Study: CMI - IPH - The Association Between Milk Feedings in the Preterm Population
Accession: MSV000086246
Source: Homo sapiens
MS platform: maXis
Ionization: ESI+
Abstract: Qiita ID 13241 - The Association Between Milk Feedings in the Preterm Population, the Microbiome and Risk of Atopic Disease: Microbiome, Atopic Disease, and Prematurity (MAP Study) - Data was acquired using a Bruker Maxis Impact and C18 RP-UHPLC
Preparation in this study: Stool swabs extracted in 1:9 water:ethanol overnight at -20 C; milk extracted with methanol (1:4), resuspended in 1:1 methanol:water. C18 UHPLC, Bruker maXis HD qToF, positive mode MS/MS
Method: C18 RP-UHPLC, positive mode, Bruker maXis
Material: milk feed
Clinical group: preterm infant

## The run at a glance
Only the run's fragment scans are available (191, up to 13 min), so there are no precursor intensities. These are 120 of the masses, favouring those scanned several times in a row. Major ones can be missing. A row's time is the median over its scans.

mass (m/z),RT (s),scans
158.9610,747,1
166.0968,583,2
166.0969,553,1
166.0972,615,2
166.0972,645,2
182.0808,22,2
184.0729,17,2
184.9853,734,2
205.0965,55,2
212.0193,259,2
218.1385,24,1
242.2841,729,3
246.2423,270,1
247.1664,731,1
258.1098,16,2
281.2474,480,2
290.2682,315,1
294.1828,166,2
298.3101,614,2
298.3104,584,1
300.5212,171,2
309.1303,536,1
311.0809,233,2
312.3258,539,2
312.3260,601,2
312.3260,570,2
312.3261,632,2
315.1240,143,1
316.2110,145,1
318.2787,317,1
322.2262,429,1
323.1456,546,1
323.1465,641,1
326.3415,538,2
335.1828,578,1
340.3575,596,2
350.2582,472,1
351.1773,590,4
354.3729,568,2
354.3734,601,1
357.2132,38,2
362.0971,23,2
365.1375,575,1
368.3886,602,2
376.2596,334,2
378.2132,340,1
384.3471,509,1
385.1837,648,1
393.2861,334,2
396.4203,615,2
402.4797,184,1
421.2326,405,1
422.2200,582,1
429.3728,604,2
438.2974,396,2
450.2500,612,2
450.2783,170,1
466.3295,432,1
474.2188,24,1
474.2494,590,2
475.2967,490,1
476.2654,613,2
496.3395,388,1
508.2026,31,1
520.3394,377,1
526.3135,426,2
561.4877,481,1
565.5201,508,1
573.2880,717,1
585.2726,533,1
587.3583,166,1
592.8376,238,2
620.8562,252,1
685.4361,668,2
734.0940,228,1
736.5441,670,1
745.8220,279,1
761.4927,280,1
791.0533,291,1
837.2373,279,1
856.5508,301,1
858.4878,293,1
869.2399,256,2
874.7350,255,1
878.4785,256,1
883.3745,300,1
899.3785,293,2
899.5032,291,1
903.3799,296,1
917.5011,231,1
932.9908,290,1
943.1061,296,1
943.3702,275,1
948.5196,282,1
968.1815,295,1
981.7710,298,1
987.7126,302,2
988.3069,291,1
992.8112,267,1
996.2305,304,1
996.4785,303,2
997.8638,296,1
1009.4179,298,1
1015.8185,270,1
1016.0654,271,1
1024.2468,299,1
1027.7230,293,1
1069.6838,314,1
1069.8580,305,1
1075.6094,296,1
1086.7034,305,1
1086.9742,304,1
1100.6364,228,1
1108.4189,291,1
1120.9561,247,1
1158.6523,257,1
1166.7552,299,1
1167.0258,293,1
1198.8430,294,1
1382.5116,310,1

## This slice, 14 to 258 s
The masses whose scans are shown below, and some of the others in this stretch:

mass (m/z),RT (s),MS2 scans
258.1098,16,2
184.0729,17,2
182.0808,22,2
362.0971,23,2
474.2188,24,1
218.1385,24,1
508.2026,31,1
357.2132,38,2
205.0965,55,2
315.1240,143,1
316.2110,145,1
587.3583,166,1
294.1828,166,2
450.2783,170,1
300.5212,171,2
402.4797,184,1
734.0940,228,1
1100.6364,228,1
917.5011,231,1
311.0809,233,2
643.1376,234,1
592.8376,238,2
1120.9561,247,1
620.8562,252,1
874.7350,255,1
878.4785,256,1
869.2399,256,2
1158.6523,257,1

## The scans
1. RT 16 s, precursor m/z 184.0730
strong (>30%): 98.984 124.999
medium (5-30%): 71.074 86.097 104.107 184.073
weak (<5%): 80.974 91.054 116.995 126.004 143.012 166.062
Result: Putatively Phosphocholine (C5H14NO4P, [M+H]+): C[N+](C)(C)CCOP(=O)([O-])O.
Annotated peaks: 80.974 H2O3P+ | 86.097 C5H12N+ | 98.984 H4O4P+ | 104.107 C5H14NO+ choline | 124.999 C2H6O4P+ | 166.062 C5H13NO3P+ | 184.073 C5H15NO4P+ (precursor)

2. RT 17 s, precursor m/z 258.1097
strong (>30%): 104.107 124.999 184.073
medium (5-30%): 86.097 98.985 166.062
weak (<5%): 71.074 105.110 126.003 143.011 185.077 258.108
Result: [M+H]+ of Glycero-3-phosphocholine (C8H20NO6P); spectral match. C(O)C(O)COP(=O)([O-])OCC[N+](C)(C)C.
Annotated peaks: 86.097 C5H12N+ | 98.985 H4O4P+ | 104.107 C5H14NO+ choline | 124.999 C2H6O4P+ | 166.062 C5H13NO3P+ (piece *P(=O)([O-])OCC[N+](C)(C)C) | 184.073 C5H15NO4P+ phosphocholine head group | 258.108 C8H21NO6P+ (precursor)

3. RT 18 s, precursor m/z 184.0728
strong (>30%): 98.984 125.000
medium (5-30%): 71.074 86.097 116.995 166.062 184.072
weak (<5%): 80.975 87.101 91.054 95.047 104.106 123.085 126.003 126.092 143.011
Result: C5H14NO4P, seen as [M+H]+. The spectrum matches Phosphocholine, C[N+](C)(C)CCOP(=O)([O-])O (MSI level 2).
Annotated peaks: 86.097 C5H12N+ | 98.984 H4O4P+ | 104.106 C5H14NO+ choline | 125.000 C2H6O4P+ | 184.072 C5H15NO4P+ (precursor)

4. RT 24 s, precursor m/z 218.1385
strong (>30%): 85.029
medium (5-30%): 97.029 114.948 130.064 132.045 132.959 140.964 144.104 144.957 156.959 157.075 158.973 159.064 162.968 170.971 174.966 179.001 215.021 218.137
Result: Composition C10H20NO4+; not identified further. (p = 0.99).
Annotated peaks: 85.029 C4H5O2+ | 97.029 C5H5O2+ | 130.064 C9H8N+ | 159.064 C7H11O4+ | 218.137 C10H20NO4+ (precursor)

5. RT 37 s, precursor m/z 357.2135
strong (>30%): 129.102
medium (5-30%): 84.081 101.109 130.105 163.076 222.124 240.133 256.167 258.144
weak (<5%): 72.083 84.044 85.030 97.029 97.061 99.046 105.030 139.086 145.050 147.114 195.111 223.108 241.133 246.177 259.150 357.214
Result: Composition C16H29N4O5+; not identified further. (p = 0.97).
Possible structures (probability): Glu-Lys-Val, CC(C)C(NC(=O)C(CCCCN)NC(=O)C(N)CCC(=O)O)C(=O)O as [M+H-H2O]+: 17% | CC(C)C(NC(=O)C(CCCCN)NC(=O)C1CCC(=O)N1)C(=O)O as [M+H]+ (in silico): 11% | not listed: 72%
Annotated peaks: 84.081 C5H10N+ | 129.102 C6H13N2O+ | 139.086 C7H11N2O+ | 163.076 C10H11O2+ | 222.124 C11H16N3O2+ | 258.144 C11H20N3O4+ | 357.214 C16H29N4O5+ (precursor)

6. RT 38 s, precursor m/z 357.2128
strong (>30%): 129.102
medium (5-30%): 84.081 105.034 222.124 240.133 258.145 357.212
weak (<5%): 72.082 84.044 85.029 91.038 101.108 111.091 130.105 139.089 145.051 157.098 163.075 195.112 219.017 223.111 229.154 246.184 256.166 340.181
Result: Composition C16H29N4O5+; not identified further. (p = 0.97).
Possible structures (probability): Glu-Lys-Val, CC(C)C(NC(=O)C(CCCCN)NC(=O)C(N)CCC(=O)O)C(=O)O as [M+H-H2O]+: 17% | CC(C)C(NC(=O)C(CCCCN)NC(=O)C1CCC(=O)N1)C(=O)O as [M+H]+ (in silico): 11% | not listed: 72%
Annotated peaks: 84.081 C5H10N+ | 105.034 C7H5O+ | 129.102 C6H13N2O+ | 163.075 C10H11O2+ | 222.124 C11H16N3O2+ | 256.166 C12H22N3O3+ | 258.145 C11H20N3O4+ | 357.212 C16H29N4O5+ (precursor)

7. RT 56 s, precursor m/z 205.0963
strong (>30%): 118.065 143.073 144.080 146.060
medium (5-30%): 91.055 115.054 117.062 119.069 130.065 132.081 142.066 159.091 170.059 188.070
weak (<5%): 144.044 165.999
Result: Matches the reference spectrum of Tryptophan. Formula C11H12N2O2, ion [M+H]+, structure NC(Cc1c[nH]c2ccccc12)C(=O)O.
Annotated peaks: 115.054 C9H7+ | 118.065 C8H8N+ (piece *c1c[nH]c2ccccc12) | 130.065 C9H8N+ indolylmethyl (quinolinium) | 132.081 C9H10N+ (piece *Cc1c[nH]c2ccccc12) | 142.066 C10H8N+ | 143.073 C10H9N+• | 144.080 C10H10N+ | 146.060 C9H8NO+ | 159.091 C10H11N2+ tryptophan immonium | 170.059 C11H8NO+ | 188.070 C11H10NO2+

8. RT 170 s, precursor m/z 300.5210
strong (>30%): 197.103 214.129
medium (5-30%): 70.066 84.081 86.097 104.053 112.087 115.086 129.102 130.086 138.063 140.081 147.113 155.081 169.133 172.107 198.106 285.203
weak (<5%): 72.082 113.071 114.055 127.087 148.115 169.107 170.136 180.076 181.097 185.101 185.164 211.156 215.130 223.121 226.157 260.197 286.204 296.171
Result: Low-mass fragments fit 86.097 C5H12N+. Formula: undetermined. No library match.

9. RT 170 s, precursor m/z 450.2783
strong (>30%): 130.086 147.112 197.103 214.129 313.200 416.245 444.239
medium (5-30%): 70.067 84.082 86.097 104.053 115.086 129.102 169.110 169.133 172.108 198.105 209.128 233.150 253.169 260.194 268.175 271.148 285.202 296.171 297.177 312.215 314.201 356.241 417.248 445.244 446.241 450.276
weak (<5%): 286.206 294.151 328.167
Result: Low-mass fragments fit 172.108 C7H14N3O2+, 130.086 C6H12NO2+, 129.102 C6H13N2O+. Formula: undetermined. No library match.

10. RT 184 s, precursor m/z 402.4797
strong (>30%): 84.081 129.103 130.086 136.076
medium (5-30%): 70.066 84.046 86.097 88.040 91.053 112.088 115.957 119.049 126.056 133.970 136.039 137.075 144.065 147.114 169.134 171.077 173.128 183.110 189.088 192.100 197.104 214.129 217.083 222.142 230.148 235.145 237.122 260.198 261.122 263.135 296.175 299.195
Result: Low-mass fragments fit 173.128 C8H17N2O2+, 171.077 C7H11N2O3+, 169.134 C9H17N2O+, 136.076 C8H10NO+, 130.086 C6H12NO2+, 129.103 C6H13N2O+, 86.097 C5H12N+, 84.081 C5H10N+. Formula: undetermined. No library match.

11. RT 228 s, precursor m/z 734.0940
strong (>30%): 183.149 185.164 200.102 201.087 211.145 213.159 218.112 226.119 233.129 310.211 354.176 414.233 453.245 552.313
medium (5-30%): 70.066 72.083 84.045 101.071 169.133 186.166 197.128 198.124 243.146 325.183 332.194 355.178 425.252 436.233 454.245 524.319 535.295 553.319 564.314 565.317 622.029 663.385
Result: Low-mass fragments fit 169.133 C9H17N2O+, 101.071 C4H9N2O+, 84.045 C4H6NO+. Formula: undetermined. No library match.

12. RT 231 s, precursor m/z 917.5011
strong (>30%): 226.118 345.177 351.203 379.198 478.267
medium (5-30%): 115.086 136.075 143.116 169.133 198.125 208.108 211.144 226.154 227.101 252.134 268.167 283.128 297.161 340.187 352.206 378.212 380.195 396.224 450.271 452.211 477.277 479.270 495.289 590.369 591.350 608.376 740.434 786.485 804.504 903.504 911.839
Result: Low-mass fragments fit 169.133 C9H17N2O+. Formula: undetermined. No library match.

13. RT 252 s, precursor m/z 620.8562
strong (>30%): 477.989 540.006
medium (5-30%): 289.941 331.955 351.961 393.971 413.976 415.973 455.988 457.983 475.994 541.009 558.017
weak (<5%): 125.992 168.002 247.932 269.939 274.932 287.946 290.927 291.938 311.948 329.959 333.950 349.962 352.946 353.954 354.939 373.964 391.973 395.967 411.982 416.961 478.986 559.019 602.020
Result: Reads as inorganic or metal-containing ion. (p = 0.80)

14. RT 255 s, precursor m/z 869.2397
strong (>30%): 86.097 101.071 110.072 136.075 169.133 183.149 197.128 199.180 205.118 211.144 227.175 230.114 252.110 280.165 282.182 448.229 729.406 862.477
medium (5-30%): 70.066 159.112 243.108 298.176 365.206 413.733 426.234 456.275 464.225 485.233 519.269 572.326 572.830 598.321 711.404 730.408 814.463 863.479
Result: Low-mass fragments fit 159.112 C7H15N2O2+, 136.075 C8H10NO+, 110.072 C5H8N3+, 101.071 C4H9N2O+, 86.097 C5H12N+. Formula: undetermined. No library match.

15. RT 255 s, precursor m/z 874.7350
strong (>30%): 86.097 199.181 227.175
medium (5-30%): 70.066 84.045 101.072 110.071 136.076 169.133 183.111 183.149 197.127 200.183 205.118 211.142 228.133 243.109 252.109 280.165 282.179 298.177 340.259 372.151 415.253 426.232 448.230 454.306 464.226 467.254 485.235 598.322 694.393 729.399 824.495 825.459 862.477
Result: Low-mass fragments fit 169.133 C9H17N2O+, 136.076 C8H10NO+, 110.071 C5H8N3+, 86.097 C5H12N+, 84.045 C4H6NO+, 70.066 C4H8N+. Formula: undetermined. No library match.

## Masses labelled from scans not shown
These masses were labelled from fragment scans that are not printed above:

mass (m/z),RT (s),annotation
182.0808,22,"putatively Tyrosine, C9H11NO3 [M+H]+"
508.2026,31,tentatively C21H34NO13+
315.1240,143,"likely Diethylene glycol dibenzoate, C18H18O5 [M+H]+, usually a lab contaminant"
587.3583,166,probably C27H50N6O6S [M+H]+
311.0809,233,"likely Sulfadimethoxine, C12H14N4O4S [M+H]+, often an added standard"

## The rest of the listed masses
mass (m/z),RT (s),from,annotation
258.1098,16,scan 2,"putatively Glycero-3-phosphocholine, C8H20NO6P [M+H]+"
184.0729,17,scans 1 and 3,"putatively Phosphocholine, C5H14NO4P [M+H]+"
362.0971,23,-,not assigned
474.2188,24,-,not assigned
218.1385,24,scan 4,C10H20NO4+
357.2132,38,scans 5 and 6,C16H29N4O5+
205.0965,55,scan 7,"putatively Tryptophan, C11H12N2O2 [M+H]+"
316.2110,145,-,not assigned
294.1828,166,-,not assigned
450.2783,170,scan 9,not assigned
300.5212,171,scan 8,not assigned
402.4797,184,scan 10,not assigned
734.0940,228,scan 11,not assigned
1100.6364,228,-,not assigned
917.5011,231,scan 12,not assigned
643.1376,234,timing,"probably [2M+Na]+ of the molecule that gives 311.0809 (likely Sulfadimethoxine), often an added standard"
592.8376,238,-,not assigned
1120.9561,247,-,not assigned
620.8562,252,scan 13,probably an inorganic or metal-containing ion
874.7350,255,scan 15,not assigned
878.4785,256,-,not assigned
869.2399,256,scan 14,not assigned
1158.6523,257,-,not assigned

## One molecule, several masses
- At 233 s, 2 masses probably come from one molecule, likely Sulfadimethoxine (C12H14N4O4S), often an added standard: 311.0809 [M+H]+ and 643.1376 [2M+Na]+.